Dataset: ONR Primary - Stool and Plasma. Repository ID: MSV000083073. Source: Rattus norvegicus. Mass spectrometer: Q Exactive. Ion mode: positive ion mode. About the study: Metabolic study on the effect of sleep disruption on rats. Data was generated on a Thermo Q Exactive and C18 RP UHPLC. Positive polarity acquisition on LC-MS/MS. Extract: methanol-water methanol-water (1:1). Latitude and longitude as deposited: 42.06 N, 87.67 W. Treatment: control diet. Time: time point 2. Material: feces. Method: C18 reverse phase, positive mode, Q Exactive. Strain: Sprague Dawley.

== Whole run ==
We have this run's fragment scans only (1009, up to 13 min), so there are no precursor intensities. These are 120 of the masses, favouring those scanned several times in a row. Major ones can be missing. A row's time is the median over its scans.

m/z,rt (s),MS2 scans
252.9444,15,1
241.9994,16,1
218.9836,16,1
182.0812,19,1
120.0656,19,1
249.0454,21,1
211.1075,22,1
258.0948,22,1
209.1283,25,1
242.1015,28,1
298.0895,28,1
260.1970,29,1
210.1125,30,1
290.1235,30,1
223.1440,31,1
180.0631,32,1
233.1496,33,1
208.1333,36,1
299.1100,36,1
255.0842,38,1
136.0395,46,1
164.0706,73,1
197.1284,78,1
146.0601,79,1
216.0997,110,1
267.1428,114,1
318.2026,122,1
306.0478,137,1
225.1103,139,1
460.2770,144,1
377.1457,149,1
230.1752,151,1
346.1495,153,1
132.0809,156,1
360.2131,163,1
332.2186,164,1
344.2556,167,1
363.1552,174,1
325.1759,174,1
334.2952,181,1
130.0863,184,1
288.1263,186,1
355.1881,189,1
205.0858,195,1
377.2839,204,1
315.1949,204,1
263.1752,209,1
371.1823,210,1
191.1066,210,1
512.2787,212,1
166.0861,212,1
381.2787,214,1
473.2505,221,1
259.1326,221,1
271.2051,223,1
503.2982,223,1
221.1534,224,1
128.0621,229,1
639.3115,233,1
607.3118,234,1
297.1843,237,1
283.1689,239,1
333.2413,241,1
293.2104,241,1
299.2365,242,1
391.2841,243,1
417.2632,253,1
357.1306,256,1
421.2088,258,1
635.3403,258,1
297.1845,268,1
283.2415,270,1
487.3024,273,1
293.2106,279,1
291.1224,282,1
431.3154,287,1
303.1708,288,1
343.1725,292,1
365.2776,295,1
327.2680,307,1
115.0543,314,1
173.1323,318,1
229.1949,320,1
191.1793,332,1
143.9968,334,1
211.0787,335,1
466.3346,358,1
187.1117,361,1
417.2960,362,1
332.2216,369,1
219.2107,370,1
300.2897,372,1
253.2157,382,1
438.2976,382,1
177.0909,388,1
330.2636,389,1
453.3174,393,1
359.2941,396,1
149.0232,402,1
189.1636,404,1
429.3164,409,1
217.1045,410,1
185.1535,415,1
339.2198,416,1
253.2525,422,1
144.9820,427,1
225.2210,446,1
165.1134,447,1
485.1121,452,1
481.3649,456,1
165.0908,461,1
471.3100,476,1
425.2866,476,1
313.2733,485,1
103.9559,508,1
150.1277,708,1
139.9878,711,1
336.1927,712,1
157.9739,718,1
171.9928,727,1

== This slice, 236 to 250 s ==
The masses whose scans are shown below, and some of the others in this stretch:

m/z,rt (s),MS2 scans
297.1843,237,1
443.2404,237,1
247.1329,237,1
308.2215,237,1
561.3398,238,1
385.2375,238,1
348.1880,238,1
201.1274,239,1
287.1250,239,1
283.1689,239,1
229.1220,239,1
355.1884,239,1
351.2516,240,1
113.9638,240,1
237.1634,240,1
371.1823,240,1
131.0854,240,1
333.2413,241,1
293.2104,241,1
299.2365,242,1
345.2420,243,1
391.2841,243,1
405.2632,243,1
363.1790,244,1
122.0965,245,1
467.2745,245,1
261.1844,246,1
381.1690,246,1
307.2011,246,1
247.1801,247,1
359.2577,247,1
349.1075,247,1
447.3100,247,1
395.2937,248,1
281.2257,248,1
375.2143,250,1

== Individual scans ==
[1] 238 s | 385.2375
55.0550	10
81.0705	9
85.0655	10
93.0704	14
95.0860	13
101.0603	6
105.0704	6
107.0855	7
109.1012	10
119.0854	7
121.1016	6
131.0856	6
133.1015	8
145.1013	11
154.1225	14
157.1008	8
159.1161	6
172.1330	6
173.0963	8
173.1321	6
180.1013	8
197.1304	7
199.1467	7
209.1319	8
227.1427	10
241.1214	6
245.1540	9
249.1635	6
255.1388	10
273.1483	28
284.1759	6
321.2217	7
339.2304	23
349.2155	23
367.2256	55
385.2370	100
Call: Ion formula C24H33O4+; adduct and structure open. (p = 1.00). Class: Steroids and steroid derivatives.
Annotated peaks:
- m/z 55.0550 C4H7+
- m/z 81.0705 C6H9+
- m/z 85.0655 C5H9O+
- m/z 93.0704 C7H9+
- m/z 95.0860 C7H11+
- m/z 101.0603 C5H9O2+
- m/z 105.0704 C8H9+
- m/z 107.0855 C8H11+
- m/z 109.1012 C8H13+
- m/z 119.0854 C9H11+
- m/z 121.1016 C9H13+
- m/z 131.0856 C10H11+
- m/z 133.1015 C10H13+
- m/z 145.1013 C11H13+
- m/z 157.1008 C12H13+
- m/z 159.1161 C12H15+
- m/z 173.0963 C12H13O+
- m/z 173.1321 C13H17+
- m/z 209.1319 C16H17+
- m/z 227.1427 C16H19O+
- m/z 245.1540 C16H21O2+
- m/z 249.1635 C19H21+
- m/z 255.1388 C17H19O2+
- m/z 273.1483 C17H21O3+
- m/z 321.2217 C23H29O+
- m/z 349.2155 C24H29O2+
- m/z 385.2370 C24H33O4+ precursor

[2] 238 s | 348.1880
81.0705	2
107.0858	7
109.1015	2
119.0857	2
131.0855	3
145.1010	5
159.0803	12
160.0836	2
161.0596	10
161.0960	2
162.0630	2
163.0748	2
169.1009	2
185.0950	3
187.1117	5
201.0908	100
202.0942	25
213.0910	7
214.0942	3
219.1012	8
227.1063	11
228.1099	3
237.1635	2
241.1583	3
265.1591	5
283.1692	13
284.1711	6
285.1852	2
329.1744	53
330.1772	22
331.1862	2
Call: Probably not a sample metabolite as such: calcium adduct ion, CaC15H34NO3S+. (p = 0.53)

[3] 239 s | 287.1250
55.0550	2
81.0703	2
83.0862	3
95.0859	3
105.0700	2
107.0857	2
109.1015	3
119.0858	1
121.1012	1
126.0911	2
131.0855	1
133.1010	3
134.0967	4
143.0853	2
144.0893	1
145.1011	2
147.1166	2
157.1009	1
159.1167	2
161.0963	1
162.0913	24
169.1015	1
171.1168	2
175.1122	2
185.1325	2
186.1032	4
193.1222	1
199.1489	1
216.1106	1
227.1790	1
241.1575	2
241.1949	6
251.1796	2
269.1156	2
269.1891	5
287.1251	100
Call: C15H20NaO4+; most likely C15H20O4 as [M+Na]+. No structure assigned.

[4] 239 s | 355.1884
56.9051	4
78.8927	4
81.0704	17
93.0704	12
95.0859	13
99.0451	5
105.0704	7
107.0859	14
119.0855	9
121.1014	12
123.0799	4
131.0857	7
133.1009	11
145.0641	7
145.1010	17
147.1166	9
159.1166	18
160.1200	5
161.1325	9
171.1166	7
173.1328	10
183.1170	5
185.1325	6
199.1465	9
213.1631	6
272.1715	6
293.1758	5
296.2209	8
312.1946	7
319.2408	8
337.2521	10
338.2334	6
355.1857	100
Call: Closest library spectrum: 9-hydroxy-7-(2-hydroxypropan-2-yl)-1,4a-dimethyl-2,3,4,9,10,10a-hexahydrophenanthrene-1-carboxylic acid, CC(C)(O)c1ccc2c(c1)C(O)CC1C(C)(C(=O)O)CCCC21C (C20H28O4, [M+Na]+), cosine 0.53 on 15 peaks; too weak to name it. By mass alone: 173.1328 C13H17+, 171.1166 C13H15+, 161.1325 C12H17+, 159.1166 C12H15+, 147.1166 C11H15+, 145.1010 C11H13+, 133.1009 C10H13+, 131.0857 C10H11+, 121.1014 C9H13+, 119.0855 C9H11+, 107.0859 C8H11+, 105.0704 C8H9+, 95.0859 C7H11+, 93.0704 C7H9+, 81.0704 C6H9+.

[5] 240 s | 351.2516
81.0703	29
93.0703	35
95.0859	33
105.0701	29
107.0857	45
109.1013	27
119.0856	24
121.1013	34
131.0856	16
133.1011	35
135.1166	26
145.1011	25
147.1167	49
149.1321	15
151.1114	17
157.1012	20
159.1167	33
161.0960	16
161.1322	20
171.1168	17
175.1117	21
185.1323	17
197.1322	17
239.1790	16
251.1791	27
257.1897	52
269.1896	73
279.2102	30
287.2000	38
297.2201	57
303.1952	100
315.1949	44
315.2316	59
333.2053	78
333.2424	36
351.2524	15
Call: Ion formula probably C21H35O4+. (p = 0.57).
Annotated peaks:
- m/z 81.0703 C6H9+
- m/z 93.0703 C7H9+
- m/z 95.0859 C7H11+
- m/z 105.0701 C8H9+
- m/z 107.0857 C8H11+
- m/z 109.1013 C8H13+
- m/z 119.0856 C9H11+
- m/z 121.1013 C9H13+
- m/z 131.0856 C10H11+
- m/z 133.1011 C10H13+
- m/z 135.1166 C10H15+
- m/z 145.1011 C11H13+
- m/z 147.1167 C11H15+
- m/z 149.1321 C11H17+
- m/z 151.1114 C10H15O+
- m/z 157.1012 C12H13+
- m/z 159.1167 C12H15+
- m/z 161.0960 C11H13O+
- m/z 161.1322 C12H17+
- m/z 171.1168 C13H15+
- m/z 175.1117 C12H15O+
- m/z 185.1323 C14H17+
- m/z 239.1790 C18H23+
- m/z 251.1791 C19H23+
- m/z 257.1897 C18H25O+
- m/z 269.1896 C19H25O+
- m/z 279.2102 C21H27+
- m/z 287.2000 C19H27O2+
- m/z 303.1952 C19H27O3+
- m/z 315.2316 C21H31O2+
- m/z 333.2424 C21H33O3+
- m/z 351.2524 C21H35O4+ precursor
Chance of each structure for C21H34O4 [M+H]+:
- 0.13 3alpha,20alpha,21-Trihydroxy-5beta-pregnane-11-one, CC12CC(=O)C3C(CCC4CC(O)CCC43C)C1CCC2C(O)CO
- 0.06 Pregnanetriolone, CC(O)C1(O)CCC2C3CCC4CC(O)CCC4(C)C3C(=O)CC21C
- 0.81 other

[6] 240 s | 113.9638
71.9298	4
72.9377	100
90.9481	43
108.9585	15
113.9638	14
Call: Probably not a sample metabolite as such: iron adduct ion, FeC2H4NO+. (p = 0.97)

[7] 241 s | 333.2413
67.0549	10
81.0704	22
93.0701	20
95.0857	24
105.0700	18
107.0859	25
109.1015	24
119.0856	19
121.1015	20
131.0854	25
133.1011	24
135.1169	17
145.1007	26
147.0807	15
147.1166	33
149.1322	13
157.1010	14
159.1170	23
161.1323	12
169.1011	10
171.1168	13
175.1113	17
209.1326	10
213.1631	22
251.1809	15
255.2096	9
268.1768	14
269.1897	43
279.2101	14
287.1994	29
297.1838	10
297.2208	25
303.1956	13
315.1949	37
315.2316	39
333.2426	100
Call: C21H33O3+; most likely C21H32O3 as [M+H]+. No structure assigned. (p = 0.84). Class: Steroids and steroid derivatives.
Annotated peaks:
- m/z 67.0549 C5H7+
- m/z 81.0704 C6H9+
- m/z 93.0701 C7H9+
- m/z 95.0857 C7H11+
- m/z 105.0700 C8H9+
- m/z 107.0859 C8H11+
- m/z 109.1015 C8H13+
- m/z 119.0856 C9H11+
- m/z 121.1015 C9H13+
- m/z 131.0854 C10H11+
- m/z 133.1011 C10H13+
- m/z 135.1169 C10H15+
- m/z 145.1007 C11H13+
- m/z 147.0807 C10H11O+
- m/z 147.1166 C11H15+
- m/z 149.1322 C11H17+
- m/z 157.1010 C12H13+
- m/z 159.1170 C12H15+
- m/z 161.1323 C12H17+
- m/z 169.1011 C13H13+
- m/z 171.1168 C13H15+
- m/z 175.1113 C12H15O+
- m/z 213.1631 C16H21+
- m/z 269.1897 C19H25O+
- m/z 279.2101 C21H27+
- m/z 297.2208 C21H29O+
- m/z 303.1956 C19H27O3+
- m/z 315.2316 C21H31O2+
- m/z 333.2426 C21H33O3+ precursor

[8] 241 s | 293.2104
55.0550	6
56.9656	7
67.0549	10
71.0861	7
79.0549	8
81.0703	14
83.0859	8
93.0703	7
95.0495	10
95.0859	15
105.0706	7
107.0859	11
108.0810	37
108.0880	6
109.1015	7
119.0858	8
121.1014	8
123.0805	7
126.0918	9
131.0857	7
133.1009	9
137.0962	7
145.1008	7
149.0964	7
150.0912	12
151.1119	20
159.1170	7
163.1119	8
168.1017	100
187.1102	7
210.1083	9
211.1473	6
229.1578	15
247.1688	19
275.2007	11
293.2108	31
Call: Ion formula C18H29O3+; adduct and structure open.

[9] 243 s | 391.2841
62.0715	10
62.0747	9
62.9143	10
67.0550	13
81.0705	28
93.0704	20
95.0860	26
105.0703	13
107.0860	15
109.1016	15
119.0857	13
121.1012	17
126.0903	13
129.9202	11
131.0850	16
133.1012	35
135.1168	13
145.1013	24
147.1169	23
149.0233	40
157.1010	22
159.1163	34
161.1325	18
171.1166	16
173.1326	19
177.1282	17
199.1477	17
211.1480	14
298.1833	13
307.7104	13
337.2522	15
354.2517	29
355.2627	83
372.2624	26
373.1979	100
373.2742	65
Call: Ion formula C24H39O4+; adduct and structure open. (p = 1.00). Class: Steroids and steroid derivatives.
Annotated peaks:
- m/z 67.0550 C5H7+
- m/z 81.0705 C6H9+
- m/z 93.0704 C7H9+
- m/z 95.0860 C7H11+
- m/z 105.0703 C8H9+
- m/z 107.0860 C8H11+
- m/z 109.1016 C8H13+
- m/z 119.0857 C9H11+
- m/z 121.1012 C9H13+
- m/z 131.0850 C10H11+
- m/z 133.1012 C10H13+
- m/z 135.1168 C10H15+
- m/z 145.1013 C11H13+
- m/z 147.1169 C11H15+
- m/z 149.0233 C8H5O3+
- m/z 157.1010 C12H13+
- m/z 159.1163 C12H15+
- m/z 161.1325 C12H17+
- m/z 171.1166 C13H15+
- m/z 173.1326 C13H17+
- m/z 177.1282 C12H17O+
- m/z 199.1477 C15H19+
- m/z 211.1480 C16H19+
- m/z 337.2522 C24H33O+
- m/z 355.2627 C24H35O2+
- m/z 373.2742 C24H37O3+

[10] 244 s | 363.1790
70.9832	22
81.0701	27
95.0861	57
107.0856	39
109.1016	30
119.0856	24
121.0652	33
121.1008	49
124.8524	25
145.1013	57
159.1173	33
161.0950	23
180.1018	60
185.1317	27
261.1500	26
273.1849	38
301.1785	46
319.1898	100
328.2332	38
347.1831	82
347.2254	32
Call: Mass differences fit CO2 to 319.1898. By mass alone: 159.1173 C12H15+, 145.1013 C11H13+, 121.1008 C9H13+, 121.0652 C8H9O+, 119.0856 C9H11+, 109.1016 C8H13+, 107.0856 C8H11+, 95.0861 C7H11+, 81.0701 C6H9+.

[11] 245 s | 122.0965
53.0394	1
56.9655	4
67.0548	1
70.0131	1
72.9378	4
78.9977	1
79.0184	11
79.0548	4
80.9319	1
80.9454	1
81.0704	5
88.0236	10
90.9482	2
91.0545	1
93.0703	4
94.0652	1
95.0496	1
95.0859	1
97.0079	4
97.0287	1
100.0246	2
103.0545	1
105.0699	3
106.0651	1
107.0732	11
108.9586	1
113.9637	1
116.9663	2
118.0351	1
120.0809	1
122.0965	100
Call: Ion formula C8H12N+; adduct and structure open.

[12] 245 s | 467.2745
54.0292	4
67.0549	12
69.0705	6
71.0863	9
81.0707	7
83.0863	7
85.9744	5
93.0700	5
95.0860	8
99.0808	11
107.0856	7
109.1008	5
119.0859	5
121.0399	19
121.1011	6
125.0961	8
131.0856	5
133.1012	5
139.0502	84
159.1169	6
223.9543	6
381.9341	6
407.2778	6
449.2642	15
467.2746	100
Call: Ion formula probably C24H39N2O7+. A better scan would help confirm this. (p = 0.75).
Annotated peaks:
- m/z 67.0549 C5H7+
- m/z 69.0705 C5H9+
- m/z 71.0863 C5H11+
- m/z 81.0707 C6H9+
- m/z 83.0863 C6H11+
- m/z 93.0700 C7H9+
- m/z 95.0860 C7H11+
- m/z 99.0808 C6H11O+
- m/z 107.0856 C8H11+
- m/z 109.1008 C8H13+
- m/z 119.0859 C9H11+
- m/z 121.0399 C6H5N2O+
- m/z 121.1011 C9H13+
- m/z 125.0961 C8H13O+
- m/z 131.0856 C10H11+
- m/z 133.1012 C10H13+
- m/z 139.0502 C6H7N2O2+
- m/z 159.1169 C12H15+
- m/z 449.2642 C24H37N2O6+
- m/z 467.2746 C24H39N2O7+ precursor

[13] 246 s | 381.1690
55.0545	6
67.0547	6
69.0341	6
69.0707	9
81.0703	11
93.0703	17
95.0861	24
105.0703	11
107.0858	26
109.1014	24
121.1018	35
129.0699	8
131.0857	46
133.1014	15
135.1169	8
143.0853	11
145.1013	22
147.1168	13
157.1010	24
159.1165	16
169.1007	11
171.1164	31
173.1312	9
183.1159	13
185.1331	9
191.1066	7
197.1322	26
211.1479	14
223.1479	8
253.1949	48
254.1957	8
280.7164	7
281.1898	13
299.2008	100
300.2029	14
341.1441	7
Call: By mass alone: 171.1164 C13H15+, 169.1007 C13H13+, 159.1165 C12H15+, 157.1010 C12H13+, 147.1168 C11H15+, 145.1013 C11H13+, 143.0853 C11H11+, 135.1169 C10H15+, 133.1014 C10H13+, 131.0857 C10H11+, 129.0699 C10H9+, 121.1018 C9H13+, 109.1014 C8H13+, 107.0858 C8H11+, 105.0703 C8H9+, 95.0861 C7H11+, 93.0703 C7H9+, 81.0703 C6H9+, 69.0341 C4H5O+, 67.0547 C5H7+, 55.0545 C4H7+.

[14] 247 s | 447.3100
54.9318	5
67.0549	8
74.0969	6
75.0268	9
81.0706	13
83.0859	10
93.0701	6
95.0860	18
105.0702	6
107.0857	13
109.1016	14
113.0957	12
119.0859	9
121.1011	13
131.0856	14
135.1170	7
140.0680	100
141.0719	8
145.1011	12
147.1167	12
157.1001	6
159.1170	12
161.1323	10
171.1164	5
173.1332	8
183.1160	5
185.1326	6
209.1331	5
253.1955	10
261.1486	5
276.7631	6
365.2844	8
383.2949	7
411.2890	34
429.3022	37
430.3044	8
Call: Ion formula C27H43O5+; adduct and structure open. (p = 0.98).
Annotated peaks:
- m/z 67.0549 C5H7+
- m/z 81.0706 C6H9+
- m/z 83.0859 C6H11+
- m/z 93.0701 C7H9+
- m/z 95.0860 C7H11+
- m/z 105.0702 C8H9+
- m/z 107.0857 C8H11+
- m/z 109.1016 C8H13+
- m/z 113.0957 C7H13O+
- m/z 119.0859 C9H11+
- m/z 121.1011 C9H13+
- m/z 131.0856 C10H11+
- m/z 135.1170 C10H15+
- m/z 145.1011 C11H13+
- m/z 147.1167 C11H15+
- m/z 159.1170 C12H15+
- m/z 161.1323 C12H17+
- m/z 171.1164 C13H15+
- m/z 173.1332 C13H17+
- m/z 185.1326 C14H17+
- m/z 209.1331 C16H17+
- m/z 253.1955 C19H25+
- m/z 261.1486 C16H21O3+
- m/z 365.2844 C26H37O+
- m/z 383.2949 C26H39O2+
- m/z 411.2890 C27H39O3+

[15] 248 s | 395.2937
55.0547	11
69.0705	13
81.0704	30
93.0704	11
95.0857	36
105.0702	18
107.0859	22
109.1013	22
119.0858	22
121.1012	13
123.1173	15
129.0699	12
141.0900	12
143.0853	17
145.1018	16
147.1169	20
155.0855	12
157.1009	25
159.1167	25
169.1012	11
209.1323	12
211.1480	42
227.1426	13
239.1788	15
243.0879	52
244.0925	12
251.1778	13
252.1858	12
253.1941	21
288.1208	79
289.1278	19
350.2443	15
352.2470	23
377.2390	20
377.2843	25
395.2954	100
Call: Ion formula probably C27H39O2+. (p = 0.89).
Annotated peaks:
- m/z 55.0547 C4H7+
- m/z 69.0705 C5H9+
- m/z 81.0704 C6H9+
- m/z 93.0704 C7H9+
- m/z 95.0857 C7H11+
- m/z 105.0702 C8H9+
- m/z 107.0859 C8H11+
- m/z 109.1013 C8H13+
- m/z 119.0858 C9H11+
- m/z 121.1012 C9H13+
- m/z 123.1173 C9H15+
- m/z 129.0699 C10H9+
- m/z 143.0853 C11H11+
- m/z 145.1018 C11H13+
- m/z 147.1169 C11H15+
- m/z 155.0855 C12H11+
- m/z 157.1009 C12H13+
- m/z 159.1167 C12H15+
- m/z 169.1012 C13H13+
- m/z 209.1323 C16H17+
- m/z 211.1480 C16H19+
- m/z 227.1426 C16H19O+
- m/z 239.1788 C18H23+
- m/z 377.2843 C27H37O+
- m/z 395.2954 C27H39O2+ precursor

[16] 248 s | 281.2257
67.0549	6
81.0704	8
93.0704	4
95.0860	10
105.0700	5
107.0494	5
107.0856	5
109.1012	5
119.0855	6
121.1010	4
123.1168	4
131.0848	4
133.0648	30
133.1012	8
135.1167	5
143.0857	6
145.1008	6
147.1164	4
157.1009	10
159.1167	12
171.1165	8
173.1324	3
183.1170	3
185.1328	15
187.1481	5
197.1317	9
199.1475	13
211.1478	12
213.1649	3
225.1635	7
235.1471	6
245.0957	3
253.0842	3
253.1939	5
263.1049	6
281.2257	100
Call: Ion formula C21H29+; adduct and structure open. (p = 1.00).
Annotated peaks:
- m/z 67.0549 C5H7+
- m/z 81.0704 C6H9+
- m/z 93.0704 C7H9+
- m/z 95.0860 C7H11+
- m/z 105.0700 C8H9+
- m/z 107.0856 C8H11+
- m/z 109.1012 C8H13+
- m/z 119.0855 C9H11+
- m/z 121.1010 C9H13+
- m/z 123.1168 C9H15+
- m/z 131.0848 C10H11+
- m/z 133.1012 C10H13+
- m/z 135.1167 C10H15+
- m/z 143.0857 C11H11+
- m/z 145.1008 C11H13+
- m/z 147.1164 C11H15+
- m/z 157.1009 C12H13+
- m/z 159.1167 C12H15+
- m/z 171.1165 C13H15+
- m/z 173.1324 C13H17+
- m/z 183.1170 C14H15+
- m/z 185.1328 C14H17+
- m/z 187.1481 C14H19+
- m/z 199.1475 C15H19+
- m/z 211.1478 C16H19+
- m/z 213.1649 C16H21+
- m/z 225.1635 C17H21+
- m/z 281.2257 C21H29+ precursor

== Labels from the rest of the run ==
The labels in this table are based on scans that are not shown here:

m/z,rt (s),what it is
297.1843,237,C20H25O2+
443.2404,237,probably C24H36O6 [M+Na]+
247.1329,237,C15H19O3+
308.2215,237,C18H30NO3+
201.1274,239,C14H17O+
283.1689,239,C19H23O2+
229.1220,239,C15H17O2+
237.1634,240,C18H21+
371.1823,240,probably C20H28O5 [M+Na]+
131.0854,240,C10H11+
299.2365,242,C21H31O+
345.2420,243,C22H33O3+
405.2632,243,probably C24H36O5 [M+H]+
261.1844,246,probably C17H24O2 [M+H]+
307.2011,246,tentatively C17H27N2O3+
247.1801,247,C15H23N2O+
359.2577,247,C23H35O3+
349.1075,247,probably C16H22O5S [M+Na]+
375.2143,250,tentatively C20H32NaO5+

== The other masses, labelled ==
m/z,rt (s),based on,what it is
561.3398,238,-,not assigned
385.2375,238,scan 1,C24H33O4+
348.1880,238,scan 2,probably a calcium adduct ion
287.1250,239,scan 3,probably C15H20O4 [M+Na]+
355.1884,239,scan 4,not assigned
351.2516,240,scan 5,tentatively C21H35O4+
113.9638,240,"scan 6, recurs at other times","probably an iron adduct ion (perhaps background, or a peak's tail)"
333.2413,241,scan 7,probably C21H32O3 [M+H]+
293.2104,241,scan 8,probably C18H29O3+
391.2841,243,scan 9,C24H39O4+
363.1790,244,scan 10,not assigned
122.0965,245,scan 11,probably C8H12N+
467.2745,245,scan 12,tentatively C24H39N2O7+
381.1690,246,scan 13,not assigned
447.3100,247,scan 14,C27H43O5+
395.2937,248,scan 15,tentatively C27H39O2+
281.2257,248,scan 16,C21H29+